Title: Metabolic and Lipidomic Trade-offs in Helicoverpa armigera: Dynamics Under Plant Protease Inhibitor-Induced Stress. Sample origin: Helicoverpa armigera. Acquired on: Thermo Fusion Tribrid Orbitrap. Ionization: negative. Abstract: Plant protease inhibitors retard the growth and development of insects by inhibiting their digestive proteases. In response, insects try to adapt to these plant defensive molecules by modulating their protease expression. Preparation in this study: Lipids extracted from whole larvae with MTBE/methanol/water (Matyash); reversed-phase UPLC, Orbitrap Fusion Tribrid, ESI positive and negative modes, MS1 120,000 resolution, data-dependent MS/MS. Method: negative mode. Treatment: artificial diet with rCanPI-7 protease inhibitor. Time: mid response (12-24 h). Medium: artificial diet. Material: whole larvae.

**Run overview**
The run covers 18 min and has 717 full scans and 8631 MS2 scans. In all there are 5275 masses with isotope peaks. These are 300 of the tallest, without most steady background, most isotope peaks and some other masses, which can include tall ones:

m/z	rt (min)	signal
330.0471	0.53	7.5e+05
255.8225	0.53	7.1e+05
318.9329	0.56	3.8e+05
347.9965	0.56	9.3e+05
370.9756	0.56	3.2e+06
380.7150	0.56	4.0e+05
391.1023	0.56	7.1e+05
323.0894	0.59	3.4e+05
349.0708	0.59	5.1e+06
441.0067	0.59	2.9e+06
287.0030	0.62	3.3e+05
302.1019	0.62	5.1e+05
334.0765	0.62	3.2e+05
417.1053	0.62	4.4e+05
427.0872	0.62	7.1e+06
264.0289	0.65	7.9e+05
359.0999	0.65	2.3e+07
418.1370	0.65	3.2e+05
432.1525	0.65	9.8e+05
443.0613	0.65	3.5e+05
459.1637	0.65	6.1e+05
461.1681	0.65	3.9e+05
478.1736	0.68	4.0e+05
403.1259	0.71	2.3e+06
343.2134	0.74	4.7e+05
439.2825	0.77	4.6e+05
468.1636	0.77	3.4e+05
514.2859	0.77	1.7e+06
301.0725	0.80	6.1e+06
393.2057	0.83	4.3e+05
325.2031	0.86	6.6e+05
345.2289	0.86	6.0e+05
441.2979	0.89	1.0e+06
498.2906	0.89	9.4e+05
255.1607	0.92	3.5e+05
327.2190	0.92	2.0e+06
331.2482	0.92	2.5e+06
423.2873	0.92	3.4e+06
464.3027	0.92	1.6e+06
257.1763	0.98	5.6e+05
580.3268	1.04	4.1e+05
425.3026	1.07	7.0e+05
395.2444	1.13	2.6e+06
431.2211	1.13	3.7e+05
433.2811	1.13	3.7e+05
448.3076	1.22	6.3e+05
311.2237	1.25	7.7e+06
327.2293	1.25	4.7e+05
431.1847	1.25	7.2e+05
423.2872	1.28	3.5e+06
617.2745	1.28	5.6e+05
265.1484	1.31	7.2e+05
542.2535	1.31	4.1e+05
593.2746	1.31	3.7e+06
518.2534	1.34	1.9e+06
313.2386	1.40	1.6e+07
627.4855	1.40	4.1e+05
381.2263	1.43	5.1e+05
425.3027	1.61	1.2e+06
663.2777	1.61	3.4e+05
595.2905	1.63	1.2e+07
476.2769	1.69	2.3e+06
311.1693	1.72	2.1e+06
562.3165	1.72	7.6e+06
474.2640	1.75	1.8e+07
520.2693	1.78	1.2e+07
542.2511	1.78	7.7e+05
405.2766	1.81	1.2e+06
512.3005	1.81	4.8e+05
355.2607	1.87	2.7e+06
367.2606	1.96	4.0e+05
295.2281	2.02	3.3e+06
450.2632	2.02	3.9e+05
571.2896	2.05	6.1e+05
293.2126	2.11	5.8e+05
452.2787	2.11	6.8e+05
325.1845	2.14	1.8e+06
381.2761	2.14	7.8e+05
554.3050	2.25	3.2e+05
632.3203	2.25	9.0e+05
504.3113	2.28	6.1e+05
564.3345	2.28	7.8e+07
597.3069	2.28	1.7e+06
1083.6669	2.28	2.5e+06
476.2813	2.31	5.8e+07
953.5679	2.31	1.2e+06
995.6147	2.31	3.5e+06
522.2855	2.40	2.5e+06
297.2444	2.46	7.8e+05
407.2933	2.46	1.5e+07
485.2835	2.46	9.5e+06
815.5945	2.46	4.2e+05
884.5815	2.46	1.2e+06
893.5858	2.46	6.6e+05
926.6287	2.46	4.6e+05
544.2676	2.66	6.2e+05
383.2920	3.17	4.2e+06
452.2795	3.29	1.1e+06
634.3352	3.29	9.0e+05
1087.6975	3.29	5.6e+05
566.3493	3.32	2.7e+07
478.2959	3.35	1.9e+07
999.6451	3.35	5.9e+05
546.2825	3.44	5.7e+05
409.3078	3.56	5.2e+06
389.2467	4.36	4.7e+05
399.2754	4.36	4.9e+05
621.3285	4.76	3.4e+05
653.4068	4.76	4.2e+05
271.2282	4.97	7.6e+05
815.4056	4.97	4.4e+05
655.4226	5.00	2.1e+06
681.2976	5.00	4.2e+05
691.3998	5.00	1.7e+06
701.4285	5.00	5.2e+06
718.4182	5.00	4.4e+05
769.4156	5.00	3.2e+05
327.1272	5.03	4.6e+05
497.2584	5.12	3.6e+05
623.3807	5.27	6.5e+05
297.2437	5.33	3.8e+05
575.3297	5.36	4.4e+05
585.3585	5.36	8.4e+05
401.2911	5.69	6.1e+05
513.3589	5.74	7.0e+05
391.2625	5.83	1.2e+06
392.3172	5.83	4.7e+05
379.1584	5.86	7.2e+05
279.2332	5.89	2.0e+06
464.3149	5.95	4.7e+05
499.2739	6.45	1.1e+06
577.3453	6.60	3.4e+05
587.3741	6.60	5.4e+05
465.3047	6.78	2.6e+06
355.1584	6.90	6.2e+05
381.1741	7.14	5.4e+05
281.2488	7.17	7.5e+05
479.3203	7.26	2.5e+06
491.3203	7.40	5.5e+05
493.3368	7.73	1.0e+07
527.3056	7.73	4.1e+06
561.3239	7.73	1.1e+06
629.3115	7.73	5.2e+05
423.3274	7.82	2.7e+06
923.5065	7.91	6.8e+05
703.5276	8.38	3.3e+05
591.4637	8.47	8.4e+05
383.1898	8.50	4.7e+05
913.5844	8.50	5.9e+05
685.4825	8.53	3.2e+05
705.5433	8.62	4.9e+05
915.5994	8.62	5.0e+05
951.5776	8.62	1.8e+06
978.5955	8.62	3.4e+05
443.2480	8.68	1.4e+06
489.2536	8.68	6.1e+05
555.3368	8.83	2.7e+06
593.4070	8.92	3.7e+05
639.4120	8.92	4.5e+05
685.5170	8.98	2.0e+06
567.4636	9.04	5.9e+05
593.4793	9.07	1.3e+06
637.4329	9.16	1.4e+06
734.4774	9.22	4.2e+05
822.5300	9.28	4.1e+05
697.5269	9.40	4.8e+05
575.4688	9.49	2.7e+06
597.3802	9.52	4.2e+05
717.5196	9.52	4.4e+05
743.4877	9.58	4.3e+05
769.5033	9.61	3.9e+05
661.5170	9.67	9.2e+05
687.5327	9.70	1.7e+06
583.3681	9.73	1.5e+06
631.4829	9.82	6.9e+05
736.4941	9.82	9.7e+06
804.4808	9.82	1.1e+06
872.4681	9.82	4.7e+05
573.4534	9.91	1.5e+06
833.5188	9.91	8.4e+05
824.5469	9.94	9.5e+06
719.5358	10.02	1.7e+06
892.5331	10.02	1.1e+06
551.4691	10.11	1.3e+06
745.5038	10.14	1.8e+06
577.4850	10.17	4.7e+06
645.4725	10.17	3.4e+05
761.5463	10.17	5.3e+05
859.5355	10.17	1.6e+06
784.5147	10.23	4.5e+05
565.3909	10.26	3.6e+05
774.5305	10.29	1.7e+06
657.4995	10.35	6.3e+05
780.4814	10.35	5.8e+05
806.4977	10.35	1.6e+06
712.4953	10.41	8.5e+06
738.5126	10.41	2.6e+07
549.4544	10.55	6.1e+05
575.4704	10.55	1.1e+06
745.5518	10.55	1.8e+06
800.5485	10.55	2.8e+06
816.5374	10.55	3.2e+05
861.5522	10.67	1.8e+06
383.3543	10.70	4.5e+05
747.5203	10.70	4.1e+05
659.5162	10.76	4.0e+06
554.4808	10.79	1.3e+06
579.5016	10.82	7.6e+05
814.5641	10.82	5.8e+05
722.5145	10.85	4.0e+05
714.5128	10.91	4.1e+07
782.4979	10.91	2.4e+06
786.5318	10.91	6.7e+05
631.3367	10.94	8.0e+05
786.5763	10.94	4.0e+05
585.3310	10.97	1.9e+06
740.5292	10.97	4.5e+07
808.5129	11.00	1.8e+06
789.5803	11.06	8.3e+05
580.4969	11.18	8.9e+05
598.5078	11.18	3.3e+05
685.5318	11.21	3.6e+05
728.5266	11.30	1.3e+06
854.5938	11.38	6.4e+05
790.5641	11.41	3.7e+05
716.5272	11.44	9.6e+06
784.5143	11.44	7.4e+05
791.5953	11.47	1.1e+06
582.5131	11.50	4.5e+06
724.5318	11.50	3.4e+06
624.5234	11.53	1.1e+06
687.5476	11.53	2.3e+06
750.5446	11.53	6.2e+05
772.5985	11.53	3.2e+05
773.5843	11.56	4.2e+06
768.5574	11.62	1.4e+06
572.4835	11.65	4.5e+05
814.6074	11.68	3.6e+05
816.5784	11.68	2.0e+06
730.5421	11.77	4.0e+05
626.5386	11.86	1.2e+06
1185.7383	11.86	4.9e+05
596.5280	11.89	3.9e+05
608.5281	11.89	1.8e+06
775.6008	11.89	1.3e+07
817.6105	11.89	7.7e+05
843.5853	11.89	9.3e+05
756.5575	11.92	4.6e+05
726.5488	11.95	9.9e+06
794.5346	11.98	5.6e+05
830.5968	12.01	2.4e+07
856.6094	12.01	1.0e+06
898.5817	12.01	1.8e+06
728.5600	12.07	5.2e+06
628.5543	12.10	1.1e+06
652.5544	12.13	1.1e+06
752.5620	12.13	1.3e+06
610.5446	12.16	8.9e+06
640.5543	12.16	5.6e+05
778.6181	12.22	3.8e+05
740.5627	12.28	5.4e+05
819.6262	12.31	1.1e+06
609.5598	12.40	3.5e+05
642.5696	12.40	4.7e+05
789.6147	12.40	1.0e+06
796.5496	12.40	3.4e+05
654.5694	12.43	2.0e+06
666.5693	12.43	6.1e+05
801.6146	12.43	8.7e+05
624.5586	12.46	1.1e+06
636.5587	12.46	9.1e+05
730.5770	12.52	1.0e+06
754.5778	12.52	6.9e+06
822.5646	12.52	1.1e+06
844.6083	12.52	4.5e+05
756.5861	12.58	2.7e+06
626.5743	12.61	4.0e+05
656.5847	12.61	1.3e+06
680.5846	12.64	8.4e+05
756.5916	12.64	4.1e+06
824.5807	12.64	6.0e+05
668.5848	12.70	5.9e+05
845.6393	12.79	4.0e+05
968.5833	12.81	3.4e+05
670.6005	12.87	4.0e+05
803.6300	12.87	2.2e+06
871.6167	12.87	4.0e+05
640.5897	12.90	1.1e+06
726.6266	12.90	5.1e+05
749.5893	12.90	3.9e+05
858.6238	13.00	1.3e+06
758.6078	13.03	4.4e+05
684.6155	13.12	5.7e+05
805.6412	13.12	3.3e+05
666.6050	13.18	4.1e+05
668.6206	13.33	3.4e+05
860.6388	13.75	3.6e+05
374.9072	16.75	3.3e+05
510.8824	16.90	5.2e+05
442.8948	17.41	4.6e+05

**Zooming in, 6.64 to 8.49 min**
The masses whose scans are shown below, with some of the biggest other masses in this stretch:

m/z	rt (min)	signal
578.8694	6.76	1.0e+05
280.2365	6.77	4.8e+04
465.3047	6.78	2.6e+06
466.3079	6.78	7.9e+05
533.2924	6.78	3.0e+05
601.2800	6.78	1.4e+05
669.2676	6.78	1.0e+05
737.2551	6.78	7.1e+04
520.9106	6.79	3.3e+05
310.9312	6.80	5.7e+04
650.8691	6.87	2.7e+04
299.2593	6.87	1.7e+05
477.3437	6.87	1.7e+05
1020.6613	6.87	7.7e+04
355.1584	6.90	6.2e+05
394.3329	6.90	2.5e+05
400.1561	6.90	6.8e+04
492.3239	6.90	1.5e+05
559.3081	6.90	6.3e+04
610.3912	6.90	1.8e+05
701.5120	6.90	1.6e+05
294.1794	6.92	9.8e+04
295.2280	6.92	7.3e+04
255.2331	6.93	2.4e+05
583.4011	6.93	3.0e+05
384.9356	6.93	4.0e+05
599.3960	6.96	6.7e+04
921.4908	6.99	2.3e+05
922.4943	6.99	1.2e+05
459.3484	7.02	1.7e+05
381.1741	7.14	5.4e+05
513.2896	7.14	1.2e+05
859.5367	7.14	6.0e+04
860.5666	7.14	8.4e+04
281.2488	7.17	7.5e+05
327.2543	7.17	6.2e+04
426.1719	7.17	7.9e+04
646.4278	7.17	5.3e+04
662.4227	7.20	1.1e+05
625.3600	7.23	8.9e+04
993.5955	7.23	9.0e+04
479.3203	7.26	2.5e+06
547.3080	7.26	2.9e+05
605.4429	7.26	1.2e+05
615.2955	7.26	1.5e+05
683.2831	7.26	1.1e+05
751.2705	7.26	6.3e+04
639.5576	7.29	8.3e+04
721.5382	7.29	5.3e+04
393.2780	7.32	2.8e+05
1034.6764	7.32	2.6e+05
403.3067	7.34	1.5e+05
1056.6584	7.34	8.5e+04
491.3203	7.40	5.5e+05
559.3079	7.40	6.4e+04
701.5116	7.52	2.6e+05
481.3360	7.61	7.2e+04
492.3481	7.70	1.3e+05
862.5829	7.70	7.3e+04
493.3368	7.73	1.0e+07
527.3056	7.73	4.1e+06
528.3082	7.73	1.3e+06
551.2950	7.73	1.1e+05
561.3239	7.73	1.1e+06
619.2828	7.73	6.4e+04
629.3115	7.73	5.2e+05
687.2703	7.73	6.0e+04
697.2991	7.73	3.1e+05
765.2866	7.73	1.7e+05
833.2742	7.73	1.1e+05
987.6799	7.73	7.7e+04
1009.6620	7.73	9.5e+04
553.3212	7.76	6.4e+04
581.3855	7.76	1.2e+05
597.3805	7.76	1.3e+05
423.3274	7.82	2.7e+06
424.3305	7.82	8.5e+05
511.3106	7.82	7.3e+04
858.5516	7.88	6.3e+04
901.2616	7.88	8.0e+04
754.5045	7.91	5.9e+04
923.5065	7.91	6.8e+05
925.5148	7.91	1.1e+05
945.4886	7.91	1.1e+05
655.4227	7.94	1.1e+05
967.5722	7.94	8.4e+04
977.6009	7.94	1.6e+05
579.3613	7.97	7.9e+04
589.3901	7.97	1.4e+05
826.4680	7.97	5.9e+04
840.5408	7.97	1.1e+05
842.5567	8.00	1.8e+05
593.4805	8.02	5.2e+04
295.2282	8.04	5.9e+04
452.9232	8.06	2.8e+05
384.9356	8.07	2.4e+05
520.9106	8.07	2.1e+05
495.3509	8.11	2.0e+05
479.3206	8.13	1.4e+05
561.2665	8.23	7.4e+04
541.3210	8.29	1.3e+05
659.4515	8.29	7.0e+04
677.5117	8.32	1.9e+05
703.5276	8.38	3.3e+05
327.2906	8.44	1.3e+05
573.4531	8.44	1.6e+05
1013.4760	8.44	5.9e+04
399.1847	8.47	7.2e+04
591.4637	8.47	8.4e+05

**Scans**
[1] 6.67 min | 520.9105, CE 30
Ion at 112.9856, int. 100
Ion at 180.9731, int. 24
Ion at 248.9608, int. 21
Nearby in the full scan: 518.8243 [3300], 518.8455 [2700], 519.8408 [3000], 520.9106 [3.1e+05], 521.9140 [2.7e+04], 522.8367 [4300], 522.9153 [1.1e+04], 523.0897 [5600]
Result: Reads as inorganic or metal-containing ion. Confidence 0.80.

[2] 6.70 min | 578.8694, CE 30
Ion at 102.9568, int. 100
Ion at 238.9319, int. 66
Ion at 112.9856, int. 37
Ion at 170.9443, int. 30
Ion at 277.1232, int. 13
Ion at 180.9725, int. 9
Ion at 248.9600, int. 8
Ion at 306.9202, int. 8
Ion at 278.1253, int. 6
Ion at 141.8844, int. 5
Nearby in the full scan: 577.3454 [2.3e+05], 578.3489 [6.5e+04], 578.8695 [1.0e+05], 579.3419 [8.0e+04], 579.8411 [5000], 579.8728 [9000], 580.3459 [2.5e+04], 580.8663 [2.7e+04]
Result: Reads as inorganic or metal-containing ion. Confidence 0.80. The spectrum may be mixed.

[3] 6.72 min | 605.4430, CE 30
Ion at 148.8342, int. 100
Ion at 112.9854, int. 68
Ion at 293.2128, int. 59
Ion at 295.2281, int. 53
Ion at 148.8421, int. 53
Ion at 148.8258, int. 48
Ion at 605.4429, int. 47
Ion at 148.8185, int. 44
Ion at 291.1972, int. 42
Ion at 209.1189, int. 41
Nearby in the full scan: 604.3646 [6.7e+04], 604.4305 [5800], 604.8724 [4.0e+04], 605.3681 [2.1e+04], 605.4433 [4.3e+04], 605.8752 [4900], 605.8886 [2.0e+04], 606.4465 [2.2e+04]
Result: Ion formula probably C36H61O7-. This scan alone may not settle the call. Some main peaks are unassigned, so the spectrum may be mixed. The spectrum may be mixed.

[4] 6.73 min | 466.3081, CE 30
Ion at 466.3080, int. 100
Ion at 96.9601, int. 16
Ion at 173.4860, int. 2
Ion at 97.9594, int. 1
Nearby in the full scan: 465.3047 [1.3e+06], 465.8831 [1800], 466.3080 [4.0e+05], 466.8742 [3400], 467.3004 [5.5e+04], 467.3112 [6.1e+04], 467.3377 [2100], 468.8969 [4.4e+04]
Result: C27H45O4S-; most likely C27H46O4S as [M-H]-. No structure assigned. The selected precursor is its M+1 isotope peak. Confidence 0.77.

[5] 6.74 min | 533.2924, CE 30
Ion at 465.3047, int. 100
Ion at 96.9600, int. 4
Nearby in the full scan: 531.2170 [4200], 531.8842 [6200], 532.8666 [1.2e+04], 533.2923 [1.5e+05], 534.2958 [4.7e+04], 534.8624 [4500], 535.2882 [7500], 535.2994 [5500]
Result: C28H46NaO6S-; most likely C27H46O4S as [M-H+HCOONa]-. No structure assigned. Confidence 0.84. Class: Steroids and steroid derivatives. Another ion of the same compound would help confirm this.

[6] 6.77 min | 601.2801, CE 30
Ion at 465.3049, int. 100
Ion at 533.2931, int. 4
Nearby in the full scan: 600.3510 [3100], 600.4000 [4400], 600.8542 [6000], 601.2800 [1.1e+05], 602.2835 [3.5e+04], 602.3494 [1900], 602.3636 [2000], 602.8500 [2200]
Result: Tentative formulas, best first: C28H45N2O10S- 0.21.

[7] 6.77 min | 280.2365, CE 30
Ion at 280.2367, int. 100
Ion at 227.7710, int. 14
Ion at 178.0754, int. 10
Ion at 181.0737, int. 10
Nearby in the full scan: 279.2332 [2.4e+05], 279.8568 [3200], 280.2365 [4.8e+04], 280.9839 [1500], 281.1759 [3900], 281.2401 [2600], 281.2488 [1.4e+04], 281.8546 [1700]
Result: Ion formula probably C18H31O2-. The selected precursor is its M+1 isotope peak.

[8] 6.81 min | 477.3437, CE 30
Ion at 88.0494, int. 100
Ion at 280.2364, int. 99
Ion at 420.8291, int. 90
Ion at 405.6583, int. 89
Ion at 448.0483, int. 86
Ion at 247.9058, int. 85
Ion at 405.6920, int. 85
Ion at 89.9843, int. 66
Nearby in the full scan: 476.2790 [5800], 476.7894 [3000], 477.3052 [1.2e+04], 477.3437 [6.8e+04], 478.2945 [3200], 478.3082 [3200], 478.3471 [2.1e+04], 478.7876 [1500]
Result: Ion formula probably C25H49O8-. This scan alone may not settle the call. Some main peaks are unassigned, so the spectrum may be mixed.

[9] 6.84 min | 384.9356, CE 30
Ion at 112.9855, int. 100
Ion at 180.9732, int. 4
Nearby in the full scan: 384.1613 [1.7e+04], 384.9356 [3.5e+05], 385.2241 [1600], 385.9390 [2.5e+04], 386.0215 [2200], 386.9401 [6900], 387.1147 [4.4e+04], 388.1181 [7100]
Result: Probably not a sample metabolite as such: salt cluster ion, C6O6F9Na2-. Confidence 0.96.

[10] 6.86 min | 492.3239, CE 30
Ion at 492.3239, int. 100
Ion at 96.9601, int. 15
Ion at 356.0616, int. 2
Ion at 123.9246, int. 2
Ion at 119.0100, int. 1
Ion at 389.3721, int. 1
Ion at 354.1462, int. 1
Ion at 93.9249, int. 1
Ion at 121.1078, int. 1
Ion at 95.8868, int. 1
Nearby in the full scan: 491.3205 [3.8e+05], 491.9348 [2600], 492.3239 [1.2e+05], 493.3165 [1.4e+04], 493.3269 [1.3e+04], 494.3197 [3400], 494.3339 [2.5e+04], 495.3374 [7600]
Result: Likely CCC(C=CC(C)C1CCC2C3CC=C4CC(OS(=O)(=O)O)CCC4(C)C3CCC12C)C(C)C or a close isomer (C29H48O4S, [M-H]-). The selected precursor is its M+1 isotope peak. Confidence 0.75.

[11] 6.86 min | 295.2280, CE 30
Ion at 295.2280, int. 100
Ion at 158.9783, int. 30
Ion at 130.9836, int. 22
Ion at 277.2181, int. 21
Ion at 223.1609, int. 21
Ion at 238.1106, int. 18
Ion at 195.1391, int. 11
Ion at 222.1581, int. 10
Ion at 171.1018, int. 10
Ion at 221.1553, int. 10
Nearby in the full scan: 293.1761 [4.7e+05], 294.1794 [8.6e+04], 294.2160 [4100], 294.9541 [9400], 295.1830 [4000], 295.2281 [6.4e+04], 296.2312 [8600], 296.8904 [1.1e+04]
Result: Composition C18H31O3-; not identified further.

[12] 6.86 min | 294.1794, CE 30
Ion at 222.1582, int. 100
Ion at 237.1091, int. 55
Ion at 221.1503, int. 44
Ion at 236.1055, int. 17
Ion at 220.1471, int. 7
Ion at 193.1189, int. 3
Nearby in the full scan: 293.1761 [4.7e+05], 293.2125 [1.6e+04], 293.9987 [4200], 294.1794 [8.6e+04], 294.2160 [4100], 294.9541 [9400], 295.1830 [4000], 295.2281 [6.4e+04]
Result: Composition C17H25O4-; not identified further. The selected precursor is its M+1 isotope peak.

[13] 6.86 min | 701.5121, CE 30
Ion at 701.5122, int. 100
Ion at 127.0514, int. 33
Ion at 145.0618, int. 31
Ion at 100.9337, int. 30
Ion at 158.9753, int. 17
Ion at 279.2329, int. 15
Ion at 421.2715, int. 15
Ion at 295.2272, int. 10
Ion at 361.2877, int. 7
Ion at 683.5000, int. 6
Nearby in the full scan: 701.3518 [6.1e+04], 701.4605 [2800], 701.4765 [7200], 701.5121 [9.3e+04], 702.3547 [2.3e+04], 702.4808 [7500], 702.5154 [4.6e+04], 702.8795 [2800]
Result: Neutral losses: H2O to 683.5000.

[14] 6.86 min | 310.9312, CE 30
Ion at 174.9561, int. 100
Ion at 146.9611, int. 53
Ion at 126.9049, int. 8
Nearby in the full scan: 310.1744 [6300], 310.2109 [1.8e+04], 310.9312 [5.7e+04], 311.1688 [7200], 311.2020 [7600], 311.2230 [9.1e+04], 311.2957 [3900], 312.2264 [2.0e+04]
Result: Reads as inorganic or metal-containing ion. This scan alone may not settle the call. Confidence 0.78. The spectrum may be mixed.

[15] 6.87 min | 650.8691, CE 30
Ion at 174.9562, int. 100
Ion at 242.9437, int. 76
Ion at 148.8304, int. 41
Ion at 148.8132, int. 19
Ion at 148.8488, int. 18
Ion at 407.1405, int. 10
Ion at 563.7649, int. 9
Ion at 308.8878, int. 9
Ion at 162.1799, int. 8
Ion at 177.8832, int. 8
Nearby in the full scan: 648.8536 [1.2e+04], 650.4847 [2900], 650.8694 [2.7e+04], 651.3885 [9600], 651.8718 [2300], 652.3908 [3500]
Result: Reads as inorganic or metal-containing ion. Confidence 0.80.

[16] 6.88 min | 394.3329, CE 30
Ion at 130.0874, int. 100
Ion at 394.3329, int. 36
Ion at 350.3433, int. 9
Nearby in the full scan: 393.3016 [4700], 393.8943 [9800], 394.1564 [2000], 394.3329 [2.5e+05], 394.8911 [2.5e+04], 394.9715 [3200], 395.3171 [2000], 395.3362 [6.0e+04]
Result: C24H44NO3-; most likely C24H45NO3 as [M-H]-. No structure assigned. Confidence 0.98. Class: Carboxylic acids and derivatives.
Peak assignments:
394.3329: C24H44NO3- precursor
350.3433: C23H44NO-
130.0874: C6H12NO2-

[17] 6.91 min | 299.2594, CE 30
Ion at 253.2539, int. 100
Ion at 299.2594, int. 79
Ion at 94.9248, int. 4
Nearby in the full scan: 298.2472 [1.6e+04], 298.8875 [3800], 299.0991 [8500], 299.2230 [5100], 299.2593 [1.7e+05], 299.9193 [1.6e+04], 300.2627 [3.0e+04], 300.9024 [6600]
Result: Composition C18H35O3-; not identified further. Confidence 1.00.
Peak assignments:
299.2594: C18H35O3- precursor
253.2539: C17H33O-

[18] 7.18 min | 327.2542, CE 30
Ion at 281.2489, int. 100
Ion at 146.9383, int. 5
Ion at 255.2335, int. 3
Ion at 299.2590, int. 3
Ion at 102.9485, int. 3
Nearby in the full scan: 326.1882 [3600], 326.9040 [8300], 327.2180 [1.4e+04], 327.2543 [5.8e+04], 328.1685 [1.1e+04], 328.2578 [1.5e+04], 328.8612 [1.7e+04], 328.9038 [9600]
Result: Composition C19H35O4-; not identified further. Confidence 0.99. Class: Fatty Acyls.
Peak assignments:
281.2489: C18H33O2-

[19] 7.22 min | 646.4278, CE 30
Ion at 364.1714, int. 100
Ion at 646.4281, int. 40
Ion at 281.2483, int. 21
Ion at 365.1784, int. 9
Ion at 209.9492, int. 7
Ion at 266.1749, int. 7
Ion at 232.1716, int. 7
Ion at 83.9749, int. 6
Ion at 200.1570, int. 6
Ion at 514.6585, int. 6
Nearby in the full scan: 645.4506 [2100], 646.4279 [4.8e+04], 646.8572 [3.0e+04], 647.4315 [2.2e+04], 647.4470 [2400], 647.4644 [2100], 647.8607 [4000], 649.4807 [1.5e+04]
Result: Tentative formulas, best first: C44H56NO3- 0.56. Assuming C44H56NO3-: assigned product ions: 364.1714 C26H22NO-, 281.2483 C18H33O2-, 266.1749 C15H24NO3-, 232.1716 C15H22NO-.

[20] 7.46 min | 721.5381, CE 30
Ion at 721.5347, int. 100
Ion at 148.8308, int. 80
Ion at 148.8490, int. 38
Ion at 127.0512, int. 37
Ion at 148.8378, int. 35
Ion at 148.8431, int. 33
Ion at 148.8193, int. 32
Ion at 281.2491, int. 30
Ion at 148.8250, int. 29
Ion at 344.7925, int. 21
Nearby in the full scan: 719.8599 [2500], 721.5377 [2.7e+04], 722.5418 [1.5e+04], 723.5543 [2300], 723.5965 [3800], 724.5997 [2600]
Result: Ion formula probably C41H73N2O8-. Another ion of the same compound would help confirm this. Some main peaks are unassigned, so the spectrum may be mixed.

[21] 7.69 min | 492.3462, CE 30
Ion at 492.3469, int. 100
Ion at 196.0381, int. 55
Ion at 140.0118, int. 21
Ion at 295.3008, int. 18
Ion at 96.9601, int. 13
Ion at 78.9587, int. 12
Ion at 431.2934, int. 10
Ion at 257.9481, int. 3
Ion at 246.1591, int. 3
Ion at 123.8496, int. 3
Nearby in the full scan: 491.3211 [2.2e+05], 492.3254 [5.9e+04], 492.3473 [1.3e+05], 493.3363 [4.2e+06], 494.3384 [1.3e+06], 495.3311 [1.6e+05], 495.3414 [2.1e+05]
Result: Composition C25H51NO6P-; not identified further. Confidence 0.98. Class: Glycerophospholipids.
Peak assignments:
492.3469: C25H51NO6P- precursor
431.2934: C23H44O5P-
295.3008: C20H39O-
196.0381: C5H11NO5P-
140.0118: C2H7NO4P-
78.9587: O3P-

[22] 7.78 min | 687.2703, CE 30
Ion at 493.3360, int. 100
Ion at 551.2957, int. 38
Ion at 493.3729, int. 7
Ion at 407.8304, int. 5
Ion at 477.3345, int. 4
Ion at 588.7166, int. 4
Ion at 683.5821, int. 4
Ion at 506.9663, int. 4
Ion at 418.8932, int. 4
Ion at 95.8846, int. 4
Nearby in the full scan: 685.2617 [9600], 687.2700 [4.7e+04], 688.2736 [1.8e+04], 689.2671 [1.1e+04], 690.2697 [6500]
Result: Tentative formulas, best first: C35H46BrF2N4O3- 0.99. If right, neutral C35H47BrF2N4O3, [M-H]-. Assuming C35H46BrF2N4O3-: assigned ions: 493.3729 C31H46FN4-, 477.3345 C33H43F2-.

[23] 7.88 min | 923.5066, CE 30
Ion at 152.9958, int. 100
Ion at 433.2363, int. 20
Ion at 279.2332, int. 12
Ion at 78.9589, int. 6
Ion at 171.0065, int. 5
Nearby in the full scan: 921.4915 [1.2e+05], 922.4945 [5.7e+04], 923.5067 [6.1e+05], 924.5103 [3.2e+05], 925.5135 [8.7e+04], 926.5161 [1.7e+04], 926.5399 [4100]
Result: Level 3: C45H82O15P2 | [M-H]- | *OCC(O)COP(=O)(O)OCC(O)COP(=O)(O)OCC(O)CO* with * = 2 chains, 36:4 in total or isomer.
Peak assignments:
433.2363: C21H38O7P-
279.2332: C18H31O2-
171.0065: C3H8O6P-
152.9958: C3H6O5P-
78.9589: O3P-

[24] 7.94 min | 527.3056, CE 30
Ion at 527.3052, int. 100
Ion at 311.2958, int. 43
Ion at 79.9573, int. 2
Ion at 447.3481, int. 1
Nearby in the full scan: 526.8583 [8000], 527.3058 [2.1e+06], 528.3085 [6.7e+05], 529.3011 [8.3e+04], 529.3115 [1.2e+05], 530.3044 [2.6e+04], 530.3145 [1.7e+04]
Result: C28H47O7S-; most likely C28H48O7S as [M-H]-. No structure assigned. Confidence 0.91.
Peak assignments:
527.3052: C28H47O7S- precursor
311.2958: C20H39O2-

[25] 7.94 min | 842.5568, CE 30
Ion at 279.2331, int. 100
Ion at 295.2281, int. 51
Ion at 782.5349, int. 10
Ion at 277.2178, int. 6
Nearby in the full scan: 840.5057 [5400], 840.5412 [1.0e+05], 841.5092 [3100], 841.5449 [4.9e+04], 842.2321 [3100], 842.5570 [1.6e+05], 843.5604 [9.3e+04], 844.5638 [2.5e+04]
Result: [M+HCOO]- of PC 36:4;O, C44H80NO9P. Confidence 0.96.
Peak assignments:
782.5349: C43H77NO9P-
295.2281: C18H31O3-
279.2331: C18H31O2-
277.2178: C18H29O2-

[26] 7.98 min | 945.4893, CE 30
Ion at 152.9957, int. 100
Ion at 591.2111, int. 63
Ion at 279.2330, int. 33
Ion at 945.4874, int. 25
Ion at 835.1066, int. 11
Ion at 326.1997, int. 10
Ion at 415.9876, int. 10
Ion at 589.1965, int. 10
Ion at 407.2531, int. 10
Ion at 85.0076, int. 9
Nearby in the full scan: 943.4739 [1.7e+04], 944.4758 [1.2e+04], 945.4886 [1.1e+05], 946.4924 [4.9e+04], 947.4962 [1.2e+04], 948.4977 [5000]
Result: Comes out with scan 23, and the two masses fit one molecule, C45H82O15P2, as [M-H]- there and [M+Na-2H]- here. DLCL 36:4, CCCCCC=CC=CCCCCCCCCC(=O)OCC(O)COP(=O)(O)OCC(O)COP(=O)(O)OCC(O)COC(=O)CCCCCCCCC=CC=CCCCCC or a close isomer (C45H82O15P2, [M+Na-2H]-). Confidence 0.92. Class: Glycerophospholipids. Another ion of the same compound would help confirm this.
Peak assignments:
945.4874: C45H80NaO15P2- precursor
279.2330: C18H31O2-

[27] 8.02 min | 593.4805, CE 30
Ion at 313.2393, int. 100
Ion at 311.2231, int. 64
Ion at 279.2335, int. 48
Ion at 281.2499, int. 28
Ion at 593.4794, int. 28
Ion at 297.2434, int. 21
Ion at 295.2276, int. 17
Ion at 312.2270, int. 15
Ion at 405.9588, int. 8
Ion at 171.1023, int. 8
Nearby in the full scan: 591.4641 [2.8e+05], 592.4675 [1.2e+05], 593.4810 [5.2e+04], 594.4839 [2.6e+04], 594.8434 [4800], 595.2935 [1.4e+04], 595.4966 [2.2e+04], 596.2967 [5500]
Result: Composition C36H65O6-; not identified further. Confidence 1.00. Class: Fatty Acyls.
Peak assignments:
593.4794: C36H65O6- precursor
313.2393: C18H33O4-
311.2231: C18H31O4-
297.2434: C18H33O3-
295.2276: C18H31O3-
281.2499: C18H33O2-
279.2335: C18H31O2-
171.1023: C9H15O3-

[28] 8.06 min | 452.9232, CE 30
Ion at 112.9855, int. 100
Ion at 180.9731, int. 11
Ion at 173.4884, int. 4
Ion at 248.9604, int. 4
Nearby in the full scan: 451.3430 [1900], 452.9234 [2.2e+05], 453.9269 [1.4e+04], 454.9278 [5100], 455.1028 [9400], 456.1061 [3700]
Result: Probably not a sample metabolite as such: salt cluster ion, C7H7O14Na6-. Confidence 0.96.

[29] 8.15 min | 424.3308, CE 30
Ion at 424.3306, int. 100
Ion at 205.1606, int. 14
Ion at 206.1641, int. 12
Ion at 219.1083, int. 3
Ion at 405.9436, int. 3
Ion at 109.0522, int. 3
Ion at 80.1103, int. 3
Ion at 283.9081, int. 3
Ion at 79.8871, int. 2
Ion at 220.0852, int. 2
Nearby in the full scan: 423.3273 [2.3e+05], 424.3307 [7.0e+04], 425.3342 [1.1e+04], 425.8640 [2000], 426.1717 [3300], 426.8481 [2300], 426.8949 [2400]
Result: Composition C29H43O2-; not identified further. The selected precursor is its M+1 isotope peak.

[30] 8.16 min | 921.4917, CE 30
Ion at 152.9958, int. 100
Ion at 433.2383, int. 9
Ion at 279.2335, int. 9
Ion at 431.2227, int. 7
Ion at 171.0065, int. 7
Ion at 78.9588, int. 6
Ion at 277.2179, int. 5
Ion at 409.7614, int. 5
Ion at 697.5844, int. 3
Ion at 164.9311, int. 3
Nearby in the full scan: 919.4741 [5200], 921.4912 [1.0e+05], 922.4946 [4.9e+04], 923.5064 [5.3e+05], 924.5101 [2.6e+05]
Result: [M-H]- of C45H80O15P2; a weak lead is CCC=CC=CC=CCCCCCCCCCC(=O)OCC(O)COP(=O)(O)OCC(O)COP(=O)(O)OCC(O)COC(=O)CCCCCCCCC=CC=CCCCCC or something close to it. Confidence 0.52. Class: Glycerophospholipids.
Chance of each structure for C45H80O15P2 [M-H]-:
CCC=CC=CC=CCCCCCCCCCC(=O)OCC(O)COP(=O)(O)OCC(O)COP(=O)(O)OCC(O)COC(=O)CCCCCCCCC=CC=CCCCCC (0.42)
none of these (0.58)
Peak assignments:
279.2335: C18H31O2-
277.2179: C18H29O2-
171.0065: C3H8O6P-
152.9958: C3H6O5P-
78.9588: O3P-

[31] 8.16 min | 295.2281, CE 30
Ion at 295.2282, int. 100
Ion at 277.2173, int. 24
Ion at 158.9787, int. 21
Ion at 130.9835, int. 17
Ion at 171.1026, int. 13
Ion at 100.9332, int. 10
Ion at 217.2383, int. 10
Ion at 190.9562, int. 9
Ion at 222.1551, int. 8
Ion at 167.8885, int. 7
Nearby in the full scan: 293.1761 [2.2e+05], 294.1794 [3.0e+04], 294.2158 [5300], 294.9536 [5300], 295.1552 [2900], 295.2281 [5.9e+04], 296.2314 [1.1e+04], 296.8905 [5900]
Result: Composition C18H31O3-; not identified further.

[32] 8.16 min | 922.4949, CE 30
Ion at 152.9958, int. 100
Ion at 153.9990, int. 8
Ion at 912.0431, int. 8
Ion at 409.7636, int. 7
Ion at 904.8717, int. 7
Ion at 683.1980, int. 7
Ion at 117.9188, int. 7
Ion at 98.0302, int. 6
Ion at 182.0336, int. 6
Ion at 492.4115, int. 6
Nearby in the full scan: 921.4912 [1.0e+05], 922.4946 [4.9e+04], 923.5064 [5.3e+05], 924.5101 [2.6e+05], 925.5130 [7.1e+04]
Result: [M-H]- of C45H80O15P2; a weak lead is CCC=CC=CC=CCCCCCCCCCC(=O)OCC(O)COP(=O)(O)OCC(O)COP(=O)(O)OCC(O)COC(=O)CCCCCCCCC=CC=CCCCCC or something close to it. Confidence 0.52. Class: Glycerophospholipids. The selected precursor is its M+1 isotope peak.

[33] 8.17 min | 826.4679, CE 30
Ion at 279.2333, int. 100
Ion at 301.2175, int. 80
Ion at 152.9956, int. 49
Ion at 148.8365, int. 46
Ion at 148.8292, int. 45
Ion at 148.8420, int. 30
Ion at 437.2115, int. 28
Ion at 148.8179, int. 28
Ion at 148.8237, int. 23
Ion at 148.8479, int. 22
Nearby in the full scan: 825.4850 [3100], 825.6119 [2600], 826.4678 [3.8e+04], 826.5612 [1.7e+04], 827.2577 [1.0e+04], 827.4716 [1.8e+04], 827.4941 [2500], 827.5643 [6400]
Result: Probably PS 40:10, C46H70NO10P, as [M-H]-. Some main peaks are unassigned, so the spectrum may be mixed.

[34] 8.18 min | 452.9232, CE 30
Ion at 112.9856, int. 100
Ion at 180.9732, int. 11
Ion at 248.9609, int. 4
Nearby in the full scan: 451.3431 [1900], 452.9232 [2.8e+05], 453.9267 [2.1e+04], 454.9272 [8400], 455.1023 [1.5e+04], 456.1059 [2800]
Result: Probably not a sample metabolite as such: salt cluster ion, C7H7O14Na6-. Confidence 0.96.

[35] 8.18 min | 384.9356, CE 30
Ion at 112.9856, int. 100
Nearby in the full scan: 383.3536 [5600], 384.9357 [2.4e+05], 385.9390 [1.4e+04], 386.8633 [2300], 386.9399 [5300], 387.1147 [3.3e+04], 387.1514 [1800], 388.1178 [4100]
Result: Probably not a sample metabolite as such: salt cluster ion, C6O6F9Na2-. Confidence 0.96.

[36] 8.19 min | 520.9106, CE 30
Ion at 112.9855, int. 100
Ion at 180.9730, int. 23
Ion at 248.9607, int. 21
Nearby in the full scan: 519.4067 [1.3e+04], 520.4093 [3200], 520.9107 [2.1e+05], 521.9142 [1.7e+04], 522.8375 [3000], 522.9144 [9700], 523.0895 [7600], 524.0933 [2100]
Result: Reads as inorganic or metal-containing ion. Confidence 0.80.

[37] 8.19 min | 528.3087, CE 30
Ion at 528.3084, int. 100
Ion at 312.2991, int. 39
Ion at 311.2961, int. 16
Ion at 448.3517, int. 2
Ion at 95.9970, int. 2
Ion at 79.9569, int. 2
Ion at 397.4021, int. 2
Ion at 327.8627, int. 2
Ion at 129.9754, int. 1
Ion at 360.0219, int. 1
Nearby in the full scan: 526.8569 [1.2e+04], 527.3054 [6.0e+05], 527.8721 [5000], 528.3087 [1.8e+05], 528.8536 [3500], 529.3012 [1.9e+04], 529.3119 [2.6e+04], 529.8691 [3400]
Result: Ion formula probably C28H47O7S-. The selected precursor is its M+1 isotope peak.

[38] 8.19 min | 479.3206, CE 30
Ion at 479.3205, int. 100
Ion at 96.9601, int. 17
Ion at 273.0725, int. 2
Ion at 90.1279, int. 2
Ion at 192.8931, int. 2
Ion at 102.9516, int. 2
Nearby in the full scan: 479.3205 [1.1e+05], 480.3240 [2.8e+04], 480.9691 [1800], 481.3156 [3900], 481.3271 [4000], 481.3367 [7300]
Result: Likely CC(C)C(C)CCC(C)C1CCC2C3CC=C4CC(OS(=O)(=O)O)CCC4(C)C3CCC12C or a close isomer (C28H48O4S, [M-H]-). Confidence 0.81. Class: Steroids and steroid derivatives.
Chance of each structure for C28H48O4S [M-H]-:
CC(C)C(C)CCC(C)C1CCC2C3CC=C4CC(OS(=O)(=O)O)CCC4(C)C3CCC12C (0.28)
C=C(CCC(C)C1CCC2C3CCC4CC(OS(=O)(=O)O)CCC4(C)C3CCC12C)C(C)C (0.05)
none of these (0.67)
Peak assignments:
479.3205: C28H47O4S- precursor
96.9601: HO4S-

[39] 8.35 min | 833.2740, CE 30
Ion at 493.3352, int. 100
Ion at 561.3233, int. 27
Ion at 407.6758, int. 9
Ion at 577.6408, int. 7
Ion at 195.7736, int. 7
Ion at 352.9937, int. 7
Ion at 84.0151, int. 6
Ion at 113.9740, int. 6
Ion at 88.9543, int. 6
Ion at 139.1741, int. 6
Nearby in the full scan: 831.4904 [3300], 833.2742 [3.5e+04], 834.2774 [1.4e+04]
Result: Ion formula probably C36H49O22-. Confidence 0.51.

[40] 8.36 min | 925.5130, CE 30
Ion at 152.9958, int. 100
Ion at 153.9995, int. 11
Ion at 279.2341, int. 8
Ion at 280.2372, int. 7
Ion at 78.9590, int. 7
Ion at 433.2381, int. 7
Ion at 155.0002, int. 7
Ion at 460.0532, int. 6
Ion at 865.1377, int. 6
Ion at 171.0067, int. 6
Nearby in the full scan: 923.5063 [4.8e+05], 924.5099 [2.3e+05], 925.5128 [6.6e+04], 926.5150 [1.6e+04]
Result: DLCL 36:4, CCCCCC=CC=CCCCCCCCCC(=O)OCC(O)COP(=O)(O)OCC(O)COP(=O)(O)OCC(O)COC(=O)CCCCCCCCC=CC=CCCCCC or a close isomer (C45H82O15P2, [M-H]-). The selected precursor is its M+2 isotope peak. Confidence 0.92.

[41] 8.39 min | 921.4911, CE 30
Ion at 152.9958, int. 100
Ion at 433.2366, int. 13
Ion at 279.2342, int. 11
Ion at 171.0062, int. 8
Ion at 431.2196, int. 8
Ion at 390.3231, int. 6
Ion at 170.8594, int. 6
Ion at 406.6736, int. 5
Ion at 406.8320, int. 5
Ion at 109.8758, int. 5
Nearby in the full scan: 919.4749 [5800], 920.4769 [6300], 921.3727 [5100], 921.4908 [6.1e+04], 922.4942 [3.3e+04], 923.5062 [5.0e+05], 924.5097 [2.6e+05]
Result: Ion formula probably C45H79O15P2-. This scan alone may not settle the call. Confidence 0.72.
Peak assignments:
431.2196: C21H36O7P-
279.2342: C18H31O2-
171.0062: C3H8O6P-
152.9958: C3H6O5P-

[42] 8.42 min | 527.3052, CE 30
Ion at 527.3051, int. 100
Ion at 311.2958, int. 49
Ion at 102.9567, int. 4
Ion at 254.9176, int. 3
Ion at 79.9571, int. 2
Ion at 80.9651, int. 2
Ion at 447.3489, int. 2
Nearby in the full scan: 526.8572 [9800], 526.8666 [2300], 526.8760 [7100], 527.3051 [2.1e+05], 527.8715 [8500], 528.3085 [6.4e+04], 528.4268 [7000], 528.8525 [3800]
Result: C28H47O7S-; most likely C28H48O7S as [M-H]-. No structure assigned. Confidence 0.89.
Peak assignments:
527.3051: C28H47O7S- precursor
311.2958: C20H39O2-
80.9651: HO3S-

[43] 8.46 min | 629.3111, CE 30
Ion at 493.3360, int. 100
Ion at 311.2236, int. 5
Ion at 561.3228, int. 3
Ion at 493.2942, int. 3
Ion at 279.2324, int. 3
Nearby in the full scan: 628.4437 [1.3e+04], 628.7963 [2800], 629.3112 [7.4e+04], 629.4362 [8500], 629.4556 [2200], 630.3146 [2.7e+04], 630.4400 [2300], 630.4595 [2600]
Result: Tentative formulas, best first: C31H50O11P- 0.84. If right, neutral C31H51O11P, [M-H]-.

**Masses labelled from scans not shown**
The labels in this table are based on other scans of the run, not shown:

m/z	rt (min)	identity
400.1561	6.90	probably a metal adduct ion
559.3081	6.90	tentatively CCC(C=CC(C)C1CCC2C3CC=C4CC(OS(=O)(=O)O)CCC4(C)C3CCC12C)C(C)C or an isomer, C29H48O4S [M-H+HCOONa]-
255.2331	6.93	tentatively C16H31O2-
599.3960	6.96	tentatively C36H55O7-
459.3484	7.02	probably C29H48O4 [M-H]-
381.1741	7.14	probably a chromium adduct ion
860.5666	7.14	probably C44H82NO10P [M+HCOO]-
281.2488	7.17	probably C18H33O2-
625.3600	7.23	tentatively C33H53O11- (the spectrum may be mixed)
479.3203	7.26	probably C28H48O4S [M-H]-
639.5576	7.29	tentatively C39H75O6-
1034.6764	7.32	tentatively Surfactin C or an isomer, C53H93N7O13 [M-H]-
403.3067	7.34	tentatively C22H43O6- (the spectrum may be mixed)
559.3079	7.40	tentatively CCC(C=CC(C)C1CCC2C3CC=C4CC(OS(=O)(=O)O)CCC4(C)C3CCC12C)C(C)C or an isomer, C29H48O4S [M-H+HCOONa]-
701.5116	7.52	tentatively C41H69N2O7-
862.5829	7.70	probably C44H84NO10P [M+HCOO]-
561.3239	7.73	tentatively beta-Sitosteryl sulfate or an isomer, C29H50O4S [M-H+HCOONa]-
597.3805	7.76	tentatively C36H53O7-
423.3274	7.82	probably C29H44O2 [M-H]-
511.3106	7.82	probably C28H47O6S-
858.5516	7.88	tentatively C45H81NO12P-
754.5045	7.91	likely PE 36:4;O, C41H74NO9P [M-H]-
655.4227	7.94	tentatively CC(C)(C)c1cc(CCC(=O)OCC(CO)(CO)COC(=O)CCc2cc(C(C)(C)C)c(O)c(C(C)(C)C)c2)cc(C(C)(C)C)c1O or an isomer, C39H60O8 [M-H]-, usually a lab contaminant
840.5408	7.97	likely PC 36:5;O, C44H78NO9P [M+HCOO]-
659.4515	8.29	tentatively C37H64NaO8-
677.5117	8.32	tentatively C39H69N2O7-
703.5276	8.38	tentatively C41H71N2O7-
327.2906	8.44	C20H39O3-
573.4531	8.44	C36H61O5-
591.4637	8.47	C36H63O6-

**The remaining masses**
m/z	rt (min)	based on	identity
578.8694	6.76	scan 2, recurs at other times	probably an inorganic or metal-containing ion (perhaps background, or a peak's tail)
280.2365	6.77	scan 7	perhaps an isotope peak of C18H31O2-
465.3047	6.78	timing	probably [M-H]- of the molecule that gives 533.2924 (C27H46O4S)
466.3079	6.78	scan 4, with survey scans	probably an isotope peak of 465.3047
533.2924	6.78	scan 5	probably C27H46O4S [M-H+HCOONa]-
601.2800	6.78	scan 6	no label
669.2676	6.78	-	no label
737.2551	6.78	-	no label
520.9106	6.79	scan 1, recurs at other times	probably an inorganic or metal-containing ion (perhaps background, or a peak's tail)
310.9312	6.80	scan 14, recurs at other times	probably an inorganic or metal-containing ion (perhaps background, or a peak's tail)
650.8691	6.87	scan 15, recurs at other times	probably an inorganic or metal-containing ion (perhaps background, or a peak's tail)
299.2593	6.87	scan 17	C18H35O3-
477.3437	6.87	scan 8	tentatively C25H49O8- (the spectrum may be mixed)
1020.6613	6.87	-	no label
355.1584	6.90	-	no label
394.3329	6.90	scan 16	probably C24H45NO3 [M-H]-
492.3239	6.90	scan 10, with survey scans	probably an isotope peak of 491.3205
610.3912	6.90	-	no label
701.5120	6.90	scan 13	no label
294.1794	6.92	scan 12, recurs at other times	perhaps an isotope peak of C17H25O4- (perhaps background, or a peak's tail)
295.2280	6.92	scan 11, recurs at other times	probably C18H31O3- (perhaps background, or a peak's tail)
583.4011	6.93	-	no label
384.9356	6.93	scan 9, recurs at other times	probably a salt cluster ion (perhaps background, or a peak's tail)
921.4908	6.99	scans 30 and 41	tentatively CCC=CC=CC=CCCCCCCCCCC(=O)OCC(O)COP(=O)(O)OCC(O)COP(=O)(O)OCC(O)COC(=O)CCCCCCCCC=CC=CCCCCC or an isomer, C45H80O15P2 [M-H]-
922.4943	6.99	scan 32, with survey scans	probably an isotope peak of 921.4908
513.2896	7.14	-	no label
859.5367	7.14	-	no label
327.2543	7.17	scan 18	C19H35O4-
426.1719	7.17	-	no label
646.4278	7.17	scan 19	no label
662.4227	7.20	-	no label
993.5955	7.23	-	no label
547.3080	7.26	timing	probably [M-H+HCOONa]- of the molecule that gives 479.3203 (C28H48O4S)
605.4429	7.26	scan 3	tentatively C36H61O7- (the spectrum may be mixed)
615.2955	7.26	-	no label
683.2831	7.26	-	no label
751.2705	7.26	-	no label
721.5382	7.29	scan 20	tentatively C41H73N2O8- (the spectrum may be mixed)
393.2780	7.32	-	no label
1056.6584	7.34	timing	probably [M+Na-2H]- of the molecule that gives 1034.6764 (tentatively Surfactin C or an isomer)
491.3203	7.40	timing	probably [M-H]- of the molecule that gives 559.3079 (C29H48O4S)
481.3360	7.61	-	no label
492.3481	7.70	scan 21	C25H51NO6P-
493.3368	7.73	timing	probably [M-H]- of the molecule that gives 561.3239 (tentatively beta-Sitosteryl sulfate or an isomer)
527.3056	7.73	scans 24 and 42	probably C28H48O7S [M-H]-
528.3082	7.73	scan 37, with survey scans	probably an isotope peak of 527.3056
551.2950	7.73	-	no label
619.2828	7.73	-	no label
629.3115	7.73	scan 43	no label
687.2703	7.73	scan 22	no label
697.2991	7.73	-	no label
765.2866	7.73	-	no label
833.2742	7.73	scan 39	tentatively C36H49O22-
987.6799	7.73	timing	probably [2M-H]- of the molecule that gives 561.3239 (tentatively beta-Sitosteryl sulfate or an isomer)
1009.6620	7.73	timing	probably [2M+Na-2H]- of the molecule that gives 561.3239 (tentatively beta-Sitosteryl sulfate or an isomer)
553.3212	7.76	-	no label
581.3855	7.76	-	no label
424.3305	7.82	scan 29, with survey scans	probably an isotope peak of 423.3274
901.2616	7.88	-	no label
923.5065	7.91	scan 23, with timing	probably [M-H]- of the molecule that gives 945.4886 (likely DLCL 36:4 or an isomer)
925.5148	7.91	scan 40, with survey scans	probably an isotope peak of 923.5065
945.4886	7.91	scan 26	likely DLCL 36:4 or an isomer, C45H82O15P2 [M+Na-2H]-
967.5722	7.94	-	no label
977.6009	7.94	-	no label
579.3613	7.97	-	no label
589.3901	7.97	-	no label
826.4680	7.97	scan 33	likely PS 40:10, C46H70NO10P [M-H]- (the spectrum may be mixed)
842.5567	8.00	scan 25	PC 36:4;O, C44H80NO9P [M+HCOO]-
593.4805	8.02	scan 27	C36H65O6-
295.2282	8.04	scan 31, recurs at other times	probably C18H31O3- (perhaps background, or a peak's tail)
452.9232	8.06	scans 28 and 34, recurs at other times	probably a salt cluster ion (perhaps background, or a peak's tail)
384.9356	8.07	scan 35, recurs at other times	probably a salt cluster ion (perhaps background, or a peak's tail)
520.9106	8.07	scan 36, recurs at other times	probably an inorganic or metal-containing ion (perhaps background, or a peak's tail)
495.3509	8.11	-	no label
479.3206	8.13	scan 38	likely CC(C)C(C)CCC(C)C1CCC2C3CC=C4CC(OS(=O)(=O)O)CCC4(C)C3CCC12C or an isomer, C28H48O4S [M-H]-
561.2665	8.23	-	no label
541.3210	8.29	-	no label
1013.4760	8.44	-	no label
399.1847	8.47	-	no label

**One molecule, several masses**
- At 6.78 min, 2 masses probably come from one molecule, C27H46O4S: 533.2924 [M-H+HCOONa]- and 465.3047 [M-H]-.
- At 7.26 min, 2 masses probably come from one molecule, C28H48O4S: 479.3203 [M-H]- and 547.3080 [M-H+HCOONa]-.
- At 7.32 min, 2 masses probably come from one molecule, tentatively Surfactin C or an isomer (C53H93N7O13): 1034.6764 [M-H]- and 1056.6584 [M+Na-2H]-.
- At 7.40 min, 2 masses probably come from one molecule, tentatively CCC(C=CC(C)C1CCC2C3CC=C4CC(OS(=O)(=O)O)CCC4(C)C3CCC12C)C(C)C or an isomer (C29H48O4S): 559.3079 [M-H+HCOONa]- and 491.3203 [M-H]-.
- At 7.73 min, 4 masses probably come from one molecule, tentatively beta-Sitosteryl sulfate or an isomer (C29H50O4S): 561.3239 [M-H+HCOONa]-, 493.3368 [M-H]-, 987.6799 [2M-H]- and 1009.6620 [2M+Na-2H]-.
- At 7.91 min, 2 masses probably come from one molecule, likely DLCL 36:4 or an isomer (C45H82O15P2): 945.4886 [M+Na-2H]- and 923.5065 [M-H]-.